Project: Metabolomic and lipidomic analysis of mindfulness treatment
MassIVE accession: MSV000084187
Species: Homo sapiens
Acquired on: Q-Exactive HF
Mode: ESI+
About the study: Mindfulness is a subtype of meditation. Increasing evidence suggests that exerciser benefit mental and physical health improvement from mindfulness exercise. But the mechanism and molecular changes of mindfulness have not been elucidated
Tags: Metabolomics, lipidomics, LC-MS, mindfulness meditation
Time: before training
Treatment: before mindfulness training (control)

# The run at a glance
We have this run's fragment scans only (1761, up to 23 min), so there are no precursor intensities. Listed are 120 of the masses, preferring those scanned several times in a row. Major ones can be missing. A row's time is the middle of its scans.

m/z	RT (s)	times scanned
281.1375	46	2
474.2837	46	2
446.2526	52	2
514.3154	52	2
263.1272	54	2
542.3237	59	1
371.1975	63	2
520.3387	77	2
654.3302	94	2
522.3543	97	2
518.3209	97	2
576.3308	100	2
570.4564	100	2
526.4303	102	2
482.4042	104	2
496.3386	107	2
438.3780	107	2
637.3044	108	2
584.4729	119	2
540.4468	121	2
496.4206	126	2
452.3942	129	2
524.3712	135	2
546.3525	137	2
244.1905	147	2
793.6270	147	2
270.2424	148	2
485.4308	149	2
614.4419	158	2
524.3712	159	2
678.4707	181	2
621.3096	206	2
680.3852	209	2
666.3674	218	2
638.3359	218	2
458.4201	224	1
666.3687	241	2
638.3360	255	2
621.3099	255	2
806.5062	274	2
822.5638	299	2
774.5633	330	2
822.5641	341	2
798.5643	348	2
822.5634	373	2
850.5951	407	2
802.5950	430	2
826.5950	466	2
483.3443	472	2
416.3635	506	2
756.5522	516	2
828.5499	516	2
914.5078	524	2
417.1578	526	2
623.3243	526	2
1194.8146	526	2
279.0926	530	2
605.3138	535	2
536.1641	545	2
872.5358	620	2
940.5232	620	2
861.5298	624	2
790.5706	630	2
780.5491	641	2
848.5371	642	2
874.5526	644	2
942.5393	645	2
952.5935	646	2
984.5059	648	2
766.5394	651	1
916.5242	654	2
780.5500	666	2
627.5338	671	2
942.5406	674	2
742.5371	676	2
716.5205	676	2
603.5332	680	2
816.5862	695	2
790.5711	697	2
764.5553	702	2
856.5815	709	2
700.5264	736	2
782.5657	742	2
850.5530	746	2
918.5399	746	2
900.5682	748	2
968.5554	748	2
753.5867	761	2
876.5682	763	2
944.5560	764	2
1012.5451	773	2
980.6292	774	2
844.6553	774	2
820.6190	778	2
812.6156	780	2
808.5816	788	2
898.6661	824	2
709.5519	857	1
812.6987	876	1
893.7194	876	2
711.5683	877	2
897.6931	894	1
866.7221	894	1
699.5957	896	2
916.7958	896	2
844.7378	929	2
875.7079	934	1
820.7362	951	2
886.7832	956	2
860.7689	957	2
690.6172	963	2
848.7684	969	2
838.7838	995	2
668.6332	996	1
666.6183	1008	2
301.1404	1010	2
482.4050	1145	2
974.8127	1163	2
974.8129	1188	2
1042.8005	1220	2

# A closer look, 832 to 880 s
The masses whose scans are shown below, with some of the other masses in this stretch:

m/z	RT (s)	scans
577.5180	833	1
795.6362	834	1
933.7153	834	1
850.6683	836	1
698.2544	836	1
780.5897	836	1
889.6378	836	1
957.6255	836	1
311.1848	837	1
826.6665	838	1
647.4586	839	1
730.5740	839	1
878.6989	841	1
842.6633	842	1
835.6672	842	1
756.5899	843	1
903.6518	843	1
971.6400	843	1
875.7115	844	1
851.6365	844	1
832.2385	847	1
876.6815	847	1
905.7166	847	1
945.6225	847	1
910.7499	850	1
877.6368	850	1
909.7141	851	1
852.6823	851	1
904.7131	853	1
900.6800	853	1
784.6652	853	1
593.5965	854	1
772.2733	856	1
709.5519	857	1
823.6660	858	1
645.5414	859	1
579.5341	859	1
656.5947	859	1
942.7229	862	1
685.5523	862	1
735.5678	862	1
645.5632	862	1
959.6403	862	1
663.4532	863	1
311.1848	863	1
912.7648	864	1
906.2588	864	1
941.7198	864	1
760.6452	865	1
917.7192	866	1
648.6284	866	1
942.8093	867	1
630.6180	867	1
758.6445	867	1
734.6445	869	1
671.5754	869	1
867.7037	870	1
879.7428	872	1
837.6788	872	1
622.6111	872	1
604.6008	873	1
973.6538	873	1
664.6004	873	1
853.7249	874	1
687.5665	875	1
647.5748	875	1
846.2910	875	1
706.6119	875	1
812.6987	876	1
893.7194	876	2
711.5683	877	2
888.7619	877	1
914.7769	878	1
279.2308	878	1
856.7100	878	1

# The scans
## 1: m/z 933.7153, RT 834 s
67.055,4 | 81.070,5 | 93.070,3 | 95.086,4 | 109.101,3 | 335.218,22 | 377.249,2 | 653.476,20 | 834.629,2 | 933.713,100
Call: Best ion formula, uncertain: C57H98NaO8+. Confidence 0.74.
Peaks:
- m/z 67.055 C5H7+
- m/z 81.070 C6H9+
- m/z 93.070 C7H9+
- m/z 95.086 C7H11+
- m/z 109.101 C8H13+
- m/z 377.249 C26H33O2+
- m/z 933.713 precursor

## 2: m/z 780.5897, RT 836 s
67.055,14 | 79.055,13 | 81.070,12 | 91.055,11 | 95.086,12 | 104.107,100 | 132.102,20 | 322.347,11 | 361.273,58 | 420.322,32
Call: Composition C45H83NO7P+; not identified further. Confidence 0.99.
Peaks:
- m/z 67.055 C5H7+
- m/z 79.055 C6H7+
- m/z 81.070 C6H9+
- m/z 91.055 C7H7+
- m/z 95.086 C7H11+
- m/z 104.107 C5H14NO+
- m/z 132.102 C6H14NO2+
- m/z 322.347 C22H44N+
- m/z 361.273 C23H37O3+

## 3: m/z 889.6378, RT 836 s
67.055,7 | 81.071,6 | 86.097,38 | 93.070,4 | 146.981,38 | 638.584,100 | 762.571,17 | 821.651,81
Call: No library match. Formula: undetermined. Fragments with one fitting formula: 86.097 C5H12N+, 81.071 C6H9+, 67.055 C5H7+.

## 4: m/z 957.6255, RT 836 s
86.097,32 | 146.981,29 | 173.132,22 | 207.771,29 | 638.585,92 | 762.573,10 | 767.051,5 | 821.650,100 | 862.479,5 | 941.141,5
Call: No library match. Formula: undetermined. Fragments with one fitting formula: 173.132 C13H17+, 86.097 C5H12N+.

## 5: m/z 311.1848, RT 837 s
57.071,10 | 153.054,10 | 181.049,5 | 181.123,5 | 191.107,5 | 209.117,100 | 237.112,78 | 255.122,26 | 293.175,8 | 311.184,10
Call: C17H27O5+; most likely C17H26O5 as [M+H]+. No structure assigned. Confidence 0.83.
Peaks:
- m/z 57.071 C4H9+
- m/z 153.054 C8H9O3+
- m/z 181.123 C11H17O2+
- m/z 191.107 C12H15O2+
- m/z 209.117 C12H17O3+
- m/z 237.112 C13H17O4+ (C4H10O lost)
- m/z 255.122 C13H19O5+ (C4H8 lost)
- m/z 293.175 C17H25O4+ (H2O lost)
- m/z 311.184 precursor

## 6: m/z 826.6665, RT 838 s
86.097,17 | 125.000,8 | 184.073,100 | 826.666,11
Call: Lipid: PC O-40:3 (C48H92NO7P, [M+H]+). Sum composition; the individual chains are not resolved.
Peaks:
- m/z 86.097 C5H12N+
- m/z 125.000 C2H6O4P+
- m/z 184.073 C5H15NO4P+
- m/z 826.666 precursor

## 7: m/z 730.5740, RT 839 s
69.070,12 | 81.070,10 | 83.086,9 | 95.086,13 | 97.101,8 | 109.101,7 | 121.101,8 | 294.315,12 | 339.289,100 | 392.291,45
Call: Composition C41H81NO7P+; not identified further. Confidence 1.00.
Peaks:
- m/z 69.070 C5H9+
- m/z 81.070 C6H9+
- m/z 83.086 C6H11+
- m/z 95.086 C7H11+
- m/z 97.101 C7H13+
- m/z 109.101 C8H13+
- m/z 121.101 C9H13+
- m/z 339.289 C21H39O3+

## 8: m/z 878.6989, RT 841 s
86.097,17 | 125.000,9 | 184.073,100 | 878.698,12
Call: [M+H]+ of PC O-44:5, C52H96NO7P. Confidence 0.98.
Peaks:
- m/z 86.097 C5H12N+
- m/z 125.000 C2H6O4P+
- m/z 184.073 C5H15NO4P+
- m/z 878.698 precursor

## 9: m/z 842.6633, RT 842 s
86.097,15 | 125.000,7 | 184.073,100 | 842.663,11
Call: phosphatidylcholine; PC 40:2; C48H92NO8P; [M+H]+. Only the total of carbons and double bonds is known.
Peaks:
- m/z 86.097 C5H12N+
- m/z 125.000 C2H6O4P+
- m/z 184.073 C5H15NO4P+
- m/z 842.663 precursor

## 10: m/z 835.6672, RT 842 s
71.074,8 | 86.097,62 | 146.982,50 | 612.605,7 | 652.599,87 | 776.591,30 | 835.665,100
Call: Composition C47H93N2NaO6P+; not identified further. Confidence 1.00.
Peaks:
- m/z 86.097 C5H12N+
- m/z 146.982 C2H5NaO4P+
- m/z 612.605 C40H79NNaO+
- m/z 776.591 C44H84NNaO6P+ (C3H9N lost)
- m/z 835.665 precursor

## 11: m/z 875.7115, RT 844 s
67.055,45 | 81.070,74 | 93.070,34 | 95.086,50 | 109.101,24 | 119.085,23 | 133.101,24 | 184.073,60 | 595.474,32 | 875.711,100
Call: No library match. Formula: undetermined. Fragments with one fitting formula: 133.101 C10H13+, 119.085 C9H11+, 109.101 C8H13+, 95.086 C7H11+, 93.070 C7H9+, 81.070 C6H9+, 67.055 C5H7+.

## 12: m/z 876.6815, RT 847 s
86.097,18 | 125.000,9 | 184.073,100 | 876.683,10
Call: Level 3: PC O-44:6 | C52H94NO7P | [M+H]+. Only the total of carbons and double bonds is known.
Peaks:
- m/z 86.097 C5H12N+
- m/z 125.000 C2H6O4P+
- m/z 184.073 C5H15NO4P+
- m/z 876.683 precursor

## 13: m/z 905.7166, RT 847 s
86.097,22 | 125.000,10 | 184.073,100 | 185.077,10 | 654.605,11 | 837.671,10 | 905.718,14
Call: Likely the lipid PC O-46:6 (C54H98NO7P, [M+H]+). What was isolated is the M+1 isotope of that ion. Confidence 0.73.

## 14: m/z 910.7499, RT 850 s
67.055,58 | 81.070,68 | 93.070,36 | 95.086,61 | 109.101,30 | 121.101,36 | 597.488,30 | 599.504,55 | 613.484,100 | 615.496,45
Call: C57H100NO7+; most likely C57H96O7 as [M+NH4]+. No structure assigned. Confidence 0.92.
Peaks:
- m/z 67.055 C5H7+
- m/z 81.070 C6H9+
- m/z 93.070 C7H9+
- m/z 95.086 C7H11+
- m/z 109.101 C8H13+
- m/z 121.101 C9H13+
- m/z 597.488 C39H65O4+
- m/z 599.504 C39H67O4+
- m/z 613.484 C39H65O5+

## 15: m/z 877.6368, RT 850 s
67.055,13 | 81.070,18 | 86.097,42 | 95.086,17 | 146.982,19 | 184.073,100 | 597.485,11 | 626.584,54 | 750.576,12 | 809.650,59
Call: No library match. Formula: undetermined. Fragments with one fitting formula: 95.086 C7H11+, 86.097 C5H12N+, 81.070 C6H9+, 67.055 C5H7+.

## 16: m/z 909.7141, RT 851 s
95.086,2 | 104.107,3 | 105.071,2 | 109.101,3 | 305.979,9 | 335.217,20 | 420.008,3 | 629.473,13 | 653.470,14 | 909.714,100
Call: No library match. Formula: undetermined. Fragments with one fitting formula: 109.101 C8H13+, 104.107 C5H14NO+, 95.086 C7H11+.

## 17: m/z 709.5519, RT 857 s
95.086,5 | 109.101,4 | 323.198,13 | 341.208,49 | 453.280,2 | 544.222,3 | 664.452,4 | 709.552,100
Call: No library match. Formula: undetermined. Fragments with one fitting formula: 109.101 C8H13+, 95.086 C7H11+.

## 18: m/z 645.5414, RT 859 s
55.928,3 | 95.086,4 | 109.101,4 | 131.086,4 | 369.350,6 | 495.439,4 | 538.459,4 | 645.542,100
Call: C39H74NaO5+; most likely C39H74O5 as [M+Na]+. No structure assigned. Confidence 0.70.
Peaks:
- m/z 95.086 C7H11+
- m/z 109.101 C8H13+
- m/z 131.086 C10H11+
- m/z 495.439 C29H60NaO4+
- m/z 645.542 precursor

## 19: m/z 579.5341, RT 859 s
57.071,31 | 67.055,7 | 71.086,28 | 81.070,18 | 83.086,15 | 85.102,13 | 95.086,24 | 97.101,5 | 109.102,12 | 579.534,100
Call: Composition C37H71O4+; not identified further. Confidence 1.00. Class: Glycerolipids.
Peaks:
- m/z 57.071 C4H9+
- m/z 67.055 C5H7+
- m/z 71.086 C5H11+
- m/z 81.070 C6H9+
- m/z 83.086 C6H11+
- m/z 85.102 C6H13+
- m/z 95.086 C7H11+
- m/z 97.101 C7H13+
- m/z 109.102 C8H13+
- m/z 579.534 precursor

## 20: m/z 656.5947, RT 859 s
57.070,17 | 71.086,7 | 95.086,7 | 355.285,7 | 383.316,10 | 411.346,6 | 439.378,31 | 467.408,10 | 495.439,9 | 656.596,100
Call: [M+Na]+ of Cer 41:2;O2, C41H79NO3. This ion alone may not settle the call. Confidence 0.93.
Peaks:
- m/z 57.070 C4H9+
- m/z 71.086 C5H11+
- m/z 95.086 C7H11+
- m/z 656.596 precursor

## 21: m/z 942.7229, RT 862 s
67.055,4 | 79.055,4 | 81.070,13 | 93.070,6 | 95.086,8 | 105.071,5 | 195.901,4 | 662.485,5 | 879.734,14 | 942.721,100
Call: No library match. Formula: undetermined. Fragments with one fitting formula: 105.071 C8H9+, 95.086 C7H11+, 93.070 C7H9+, 81.070 C6H9+, 79.055 C6H7+, 67.055 C5H7+.

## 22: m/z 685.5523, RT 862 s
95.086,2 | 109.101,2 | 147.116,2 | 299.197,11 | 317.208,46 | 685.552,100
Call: C45H74NaO3+; most likely C45H74O3 as [M+Na]+. No structure assigned. Confidence 0.77.
Peaks:
- m/z 95.086 C7H11+
- m/z 109.101 C8H13+
- m/z 147.116 C11H15+
- m/z 317.208 C18H30NaO3+
- m/z 685.552 precursor

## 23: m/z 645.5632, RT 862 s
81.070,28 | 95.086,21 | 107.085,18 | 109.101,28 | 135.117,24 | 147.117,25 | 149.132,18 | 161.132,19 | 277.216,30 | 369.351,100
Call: A weak lead: CE 18:4, C45H72O2, [M+H]+. Confidence 0.61.
Peaks:
- m/z 81.070 C6H9+
- m/z 95.086 C7H11+
- m/z 107.085 C8H11+
- m/z 109.101 C8H13+
- m/z 135.117 C10H15+
- m/z 147.117 C11H15+
- m/z 149.132 C11H17+
- m/z 161.132 C12H17+
- m/z 277.216 C18H29O2+
- m/z 369.351 C27H45+

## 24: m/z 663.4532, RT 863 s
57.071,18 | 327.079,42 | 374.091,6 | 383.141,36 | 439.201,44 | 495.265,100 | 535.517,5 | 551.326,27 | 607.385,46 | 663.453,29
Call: Best ion formula, uncertain: C42H64O4P+. The call may need more than this one scan. Confidence 0.77.
Peaks:
- m/z 57.071 C4H9+
- m/z 327.079 C18H16O4P+
- m/z 383.141 C22H24O4P+
- m/z 495.265 C30H40O4P+
- m/z 663.453 precursor

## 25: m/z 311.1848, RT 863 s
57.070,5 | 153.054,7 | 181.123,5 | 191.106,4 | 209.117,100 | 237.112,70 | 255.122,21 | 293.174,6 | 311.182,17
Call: C17H27O5+; most likely C17H26O5 as [M+H]+. No structure assigned. Confidence 0.83.
Peaks:
- m/z 57.070 C4H9+
- m/z 181.123 C11H17O2+
- m/z 209.117 C12H17O3+
- m/z 237.112 C13H17O4+ (C4H10O lost)

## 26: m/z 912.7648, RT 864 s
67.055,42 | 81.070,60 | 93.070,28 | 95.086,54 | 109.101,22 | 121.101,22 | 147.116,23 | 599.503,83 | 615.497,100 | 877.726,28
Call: Best ion formula, uncertain: C57H102NO7+.
Peaks:
- m/z 67.055 C5H7+
- m/z 81.070 C6H9+
- m/z 93.070 C7H9+
- m/z 95.086 C7H11+
- m/z 109.101 C8H13+
- m/z 121.101 C9H13+
- m/z 147.116 C11H15+
- m/z 599.503 C39H67O4+
- m/z 615.497 C39H67O5+
- m/z 877.726 C57H97O6+ (H2O + NH3 lost)

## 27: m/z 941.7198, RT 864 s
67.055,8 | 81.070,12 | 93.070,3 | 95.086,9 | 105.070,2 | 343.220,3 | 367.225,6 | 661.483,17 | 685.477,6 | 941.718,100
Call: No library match. Formula: undetermined. Fragments with one fitting formula: 105.070 C8H9+, 95.086 C7H11+, 93.070 C7H9+, 81.070 C6H9+, 67.055 C5H7+.

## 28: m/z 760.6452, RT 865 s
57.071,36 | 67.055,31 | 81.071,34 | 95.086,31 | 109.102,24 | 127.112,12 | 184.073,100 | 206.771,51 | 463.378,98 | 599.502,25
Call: triacylglycerol; TG 44:4; C47H82O6; [M+NH4]+.
Peaks:
- m/z 57.071 C4H9+
- m/z 67.055 C5H7+
- m/z 81.071 C6H9+
- m/z 95.086 C7H11+
- m/z 109.102 C8H13+
- m/z 127.112 C8H15O+
- m/z 463.378 C29H51O4+

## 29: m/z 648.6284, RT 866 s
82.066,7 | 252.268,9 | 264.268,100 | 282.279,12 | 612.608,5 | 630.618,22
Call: Lipid: Cer 18:1;O2/24:1 (C42H81NO3, [M+H]+).
Peaks:
- m/z 82.066 C5H8N+
- m/z 252.268 C17H34N+
- m/z 264.268 C18H34N+
- m/z 282.279 C18H36NO+
- m/z 612.608 C42H78NO+ (2 H2O lost)
- m/z 630.618 C42H80NO2+ (H2O lost)

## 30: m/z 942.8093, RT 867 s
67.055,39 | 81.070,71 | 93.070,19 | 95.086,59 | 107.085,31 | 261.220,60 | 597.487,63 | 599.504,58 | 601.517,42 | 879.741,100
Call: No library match. Formula: undetermined. Fragments with one fitting formula: 107.085 C8H11+, 95.086 C7H11+, 93.070 C7H9+, 81.070 C6H9+, 67.055 C5H7+.

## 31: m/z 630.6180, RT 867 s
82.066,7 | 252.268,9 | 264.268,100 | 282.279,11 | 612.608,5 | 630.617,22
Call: Appears at about the same time as scan 29, and the two masses fit one molecule, C42H81NO3, as [M+H]+ there and [M+H-H2O]+ here. So this ion is probably C42H80NO2+.
Peaks:
- m/z 82.066 C5H8N+
- m/z 264.268 C18H34N+
- m/z 282.279 C18H36NO+
- m/z 612.608 C42H78NO+ (H2O lost)
- m/z 630.617 precursor

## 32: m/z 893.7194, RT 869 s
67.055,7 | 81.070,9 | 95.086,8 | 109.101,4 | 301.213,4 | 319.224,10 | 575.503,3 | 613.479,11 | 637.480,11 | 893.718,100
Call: Best ion formula, uncertain: C55H98NaO7+.
Peaks:
- m/z 67.055 C5H7+
- m/z 81.070 C6H9+
- m/z 95.086 C7H11+
- m/z 109.101 C8H13+
- m/z 301.213 C18H30NaO2+
- m/z 319.224 C18H32NaO3+
- m/z 613.479 C37H66NaO5+
- m/z 637.480 C39H66NaO5+
- m/z 893.718 precursor

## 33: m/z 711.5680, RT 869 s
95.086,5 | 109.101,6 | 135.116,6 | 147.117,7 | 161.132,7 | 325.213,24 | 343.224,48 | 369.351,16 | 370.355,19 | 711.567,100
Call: Best ion formula, uncertain: C47H76NaO3+. Confidence 0.51.
Peaks:
- m/z 95.086 C7H11+
- m/z 109.101 C8H13+
- m/z 135.116 C10H15+
- m/z 147.117 C11H15+
- m/z 161.132 C12H17+
- m/z 325.213 C20H30NaO2+
- m/z 343.224 C20H32NaO3+
- m/z 711.567 precursor

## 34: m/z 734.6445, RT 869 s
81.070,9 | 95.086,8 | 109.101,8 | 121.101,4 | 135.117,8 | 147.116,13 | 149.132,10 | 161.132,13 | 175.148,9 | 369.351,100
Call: C49H84NO3+; most likely C49H80O3 as [M+NH4]+. No structure assigned. Confidence 0.93.
Peaks:
- m/z 81.070 C6H9+
- m/z 95.086 C7H11+
- m/z 109.101 C8H13+
- m/z 121.101 C9H13+
- m/z 135.117 C10H15+
- m/z 147.116 C11H15+
- m/z 149.132 C11H17+
- m/z 161.132 C12H17+
- m/z 175.148 C13H19+
- m/z 369.351 C27H45+
Structure candidates for C49H80O3 [M+NH4]+, most likely first:
- CCCCCc1oc(C=CCCCCCCCCC(=O)OC2CCC3(C)C(=CCC4C3CCC3(C)C(C(C)CCCC(C)C)CCC43)C2)c(C)c1C (22%)
- something else (78%)

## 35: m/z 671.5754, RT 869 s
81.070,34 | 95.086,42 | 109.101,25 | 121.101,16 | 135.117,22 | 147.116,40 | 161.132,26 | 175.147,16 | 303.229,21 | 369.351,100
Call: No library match. Ranked ion formulas (unconfirmed): C47H75O2+ 0.71. The first would be C47H74O2 as [M+H]+. Assuming C47H75O2+: peaks explained: 369.351 C27H45+, 161.132 C12H17+, 147.116 C11H15+, 135.117 C10H15+, 121.101 C9H13+, 109.101 C8H13+, 95.086 C7H11+, 81.070 C6H9+.

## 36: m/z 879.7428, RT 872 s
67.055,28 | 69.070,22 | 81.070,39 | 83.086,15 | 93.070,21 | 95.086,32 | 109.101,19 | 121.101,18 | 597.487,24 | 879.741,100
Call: C55H100NaO6+; most likely C55H100O6 as [M+Na]+. No structure assigned. Confidence 0.88.
Peaks:
- m/z 67.055 C5H7+
- m/z 69.070 C5H9+
- m/z 81.070 C6H9+
- m/z 83.086 C6H11+
- m/z 93.070 C7H9+
- m/z 95.086 C7H11+
- m/z 109.101 C8H13+
- m/z 121.101 C9H13+
- m/z 879.741 precursor

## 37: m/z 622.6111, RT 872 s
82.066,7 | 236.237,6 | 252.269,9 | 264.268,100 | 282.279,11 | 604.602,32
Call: Level 3: Cer 18:1;O2/22:0 | C40H79NO3 | [M+H]+.
Peaks:
- m/z 82.066 C5H8N+
- m/z 252.269 C17H34N+
- m/z 264.268 C18H34N+
- m/z 282.279 C18H36NO+
- m/z 604.602 C40H78NO2+ (H2O lost)

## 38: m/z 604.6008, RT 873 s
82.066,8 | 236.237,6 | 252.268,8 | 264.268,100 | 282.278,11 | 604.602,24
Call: Elutes with scan 37, and together they fit one molecule, C40H79NO3, as [M+H]+ there and [M+H-H2O]+ here. The ion is then C40H78NO2+.
Peaks:
- m/z 82.066 C5H8N+
- m/z 236.237 C16H30N+
- m/z 264.268 C18H34N+
- m/z 604.602 precursor

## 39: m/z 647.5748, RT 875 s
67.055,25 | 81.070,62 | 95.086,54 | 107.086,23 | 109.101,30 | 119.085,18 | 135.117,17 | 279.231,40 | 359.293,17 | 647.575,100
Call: A weak lead: CE 18:3, C45H74O2, [M+H]+. Confidence 0.58.
Peaks:
- m/z 67.055 C5H7+
- m/z 81.070 C6H9+
- m/z 95.086 C7H11+
- m/z 107.086 C8H11+
- m/z 109.101 C8H13+
- m/z 119.085 C9H11+
- m/z 135.117 C10H15+
- m/z 279.231 C18H31O2+
- m/z 647.575 precursor

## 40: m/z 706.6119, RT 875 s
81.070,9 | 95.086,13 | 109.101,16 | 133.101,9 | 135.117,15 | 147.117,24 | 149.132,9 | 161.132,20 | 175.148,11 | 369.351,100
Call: [M+NH4]+ of CE 20:4;O, C47H76O3. Confidence 0.91.
Peaks:
- m/z 81.070 C6H9+
- m/z 95.086 C7H11+
- m/z 109.101 C8H13+
- m/z 133.101 C10H13+
- m/z 135.117 C10H15+
- m/z 147.117 C11H15+
- m/z 149.132 C11H17+
- m/z 161.132 C12H17+
- m/z 175.148 C13H19+
- m/z 369.351 C27H45+

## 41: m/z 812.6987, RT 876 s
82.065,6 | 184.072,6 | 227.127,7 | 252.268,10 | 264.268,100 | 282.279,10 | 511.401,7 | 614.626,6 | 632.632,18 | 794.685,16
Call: Lipid: HexCer 18:1;O2/24:0 (C48H93NO8, [M+H]+). Double-bond positions are not determined.
Peaks:
- m/z 82.065 C5H8N+
- m/z 227.127 C12H19O4+
- m/z 264.268 C18H34N+
- m/z 282.279 C18H36NO+
- m/z 511.401 C30H55O6+
- m/z 614.626 C42H80NO+
- m/z 794.685 C48H92NO7+ (H2O lost)

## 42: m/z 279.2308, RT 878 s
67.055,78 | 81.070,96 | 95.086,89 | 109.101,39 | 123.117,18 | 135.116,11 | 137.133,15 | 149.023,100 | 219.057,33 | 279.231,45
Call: Composition C18H31O2+; not identified further. Confidence 1.00. Class: Fatty Acyls.
Peaks:
- m/z 67.055 C5H7+
- m/z 81.070 C6H9+
- m/z 95.086 C7H11+
- m/z 109.101 C8H13+
- m/z 123.117 C9H15+
- m/z 135.116 C10H15+
- m/z 137.133 C10H17+
- m/z 279.231 precursor

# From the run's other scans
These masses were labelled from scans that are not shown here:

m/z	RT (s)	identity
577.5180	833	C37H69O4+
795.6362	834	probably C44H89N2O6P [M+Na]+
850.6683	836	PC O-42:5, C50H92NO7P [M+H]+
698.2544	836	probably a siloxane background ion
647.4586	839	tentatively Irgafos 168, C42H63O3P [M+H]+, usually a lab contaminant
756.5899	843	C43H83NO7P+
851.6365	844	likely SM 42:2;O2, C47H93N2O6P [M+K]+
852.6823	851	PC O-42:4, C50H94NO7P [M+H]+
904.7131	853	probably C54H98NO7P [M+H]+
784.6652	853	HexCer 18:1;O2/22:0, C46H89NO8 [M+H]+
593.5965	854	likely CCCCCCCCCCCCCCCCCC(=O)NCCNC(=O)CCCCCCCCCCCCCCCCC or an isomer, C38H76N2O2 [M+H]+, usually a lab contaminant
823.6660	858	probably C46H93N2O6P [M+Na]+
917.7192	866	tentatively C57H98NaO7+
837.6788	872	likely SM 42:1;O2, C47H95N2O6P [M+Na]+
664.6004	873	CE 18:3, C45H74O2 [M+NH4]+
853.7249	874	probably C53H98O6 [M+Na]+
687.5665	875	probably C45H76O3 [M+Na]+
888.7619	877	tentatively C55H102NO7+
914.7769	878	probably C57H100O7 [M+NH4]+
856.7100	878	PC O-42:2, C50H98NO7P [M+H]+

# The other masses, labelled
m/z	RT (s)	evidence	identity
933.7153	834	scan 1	tentatively C57H98NaO8+
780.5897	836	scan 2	C45H83NO7P+
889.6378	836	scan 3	not assigned
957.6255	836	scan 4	not assigned
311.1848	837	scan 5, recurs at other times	probably C17H26O5 [M+H]+ (perhaps background, or a peak's tail)
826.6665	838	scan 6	PC O-40:3, C48H92NO7P [M+H]+
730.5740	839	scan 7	C41H81NO7P+
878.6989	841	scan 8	PC O-44:5, C52H96NO7P [M+H]+
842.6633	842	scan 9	PC 40:2, C48H92NO8P [M+H]+
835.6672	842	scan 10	C47H93N2NaO6P+
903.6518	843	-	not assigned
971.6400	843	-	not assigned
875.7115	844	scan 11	not assigned
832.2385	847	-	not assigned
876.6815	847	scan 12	PC O-44:6, C52H94NO7P [M+H]+
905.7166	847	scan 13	perhaps an isotope peak of C54H99NO7P+
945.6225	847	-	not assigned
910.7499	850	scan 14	probably C57H96O7 [M+NH4]+
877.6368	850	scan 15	not assigned
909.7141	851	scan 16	not assigned
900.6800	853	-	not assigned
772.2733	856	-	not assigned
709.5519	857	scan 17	not assigned
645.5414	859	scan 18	probably C39H74O5 [M+Na]+
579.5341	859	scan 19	C37H71O4+
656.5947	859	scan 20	likely Cer 41:2;O2, C41H79NO3 [M+Na]+
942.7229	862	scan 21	not assigned
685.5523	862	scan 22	probably C45H74O3 [M+Na]+
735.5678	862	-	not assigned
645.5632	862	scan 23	tentatively CE 18:4, C45H72O2 [M+H]+
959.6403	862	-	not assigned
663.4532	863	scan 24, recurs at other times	tentatively C42H64O4P+ (perhaps background, or a peak's tail)
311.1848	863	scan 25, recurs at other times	probably C17H26O5 [M+H]+ (perhaps background, or a peak's tail)
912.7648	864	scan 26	tentatively C57H102NO7+
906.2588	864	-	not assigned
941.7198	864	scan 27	not assigned
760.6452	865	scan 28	TG 44:4, C47H82O6 [M+NH4]+
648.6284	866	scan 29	Cer 18:1;O2/24:1, C42H81NO3 [M+H]+
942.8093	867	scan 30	not assigned
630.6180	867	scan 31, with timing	probably [M+H-H2O]+ of the molecule that gives 648.6284 (Cer 18:1;O2/24:1)
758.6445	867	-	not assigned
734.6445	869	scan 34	probably C49H80O3 [M+NH4]+
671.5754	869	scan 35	not assigned
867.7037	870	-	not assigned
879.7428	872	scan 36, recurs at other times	probably C55H100O6 [M+Na]+ (perhaps background, or a peak's tail)
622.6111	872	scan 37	Cer 18:1;O2/22:0, C40H79NO3 [M+H]+
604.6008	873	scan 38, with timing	probably [M+H-H2O]+ of the molecule that gives 622.6111 (Cer 18:1;O2/22:0)
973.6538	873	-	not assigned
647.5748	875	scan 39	tentatively CE 18:3, C45H74O2 [M+H]+
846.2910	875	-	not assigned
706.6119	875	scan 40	CE 20:4;O, C47H76O3 [M+NH4]+
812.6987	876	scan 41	HexCer 18:1;O2/24:0, C48H93NO8 [M+H]+
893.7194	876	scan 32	tentatively C55H98NaO7+
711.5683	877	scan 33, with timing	probably [M+Na]+ of the molecule that gives 706.6119 (CE 20:4;O)
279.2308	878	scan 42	C18H31O2+

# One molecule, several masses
- At 866 s, 2 masses probably come from one molecule, Cer 18:1;O2/24:1 (C42H81NO3): 648.6284 [M+H]+ and 630.6180 [M+H-H2O]+.
- At 872 s, 2 masses probably come from one molecule, Cer 18:1;O2/22:0 (C40H79NO3): 622.6111 [M+H]+ and 604.6008 [M+H-H2O]+.
- At 875 s, 2 masses probably come from one molecule, CE 20:4;O (C47H76O3): 706.6119 [M+NH4]+ and 711.5683 [M+Na]+.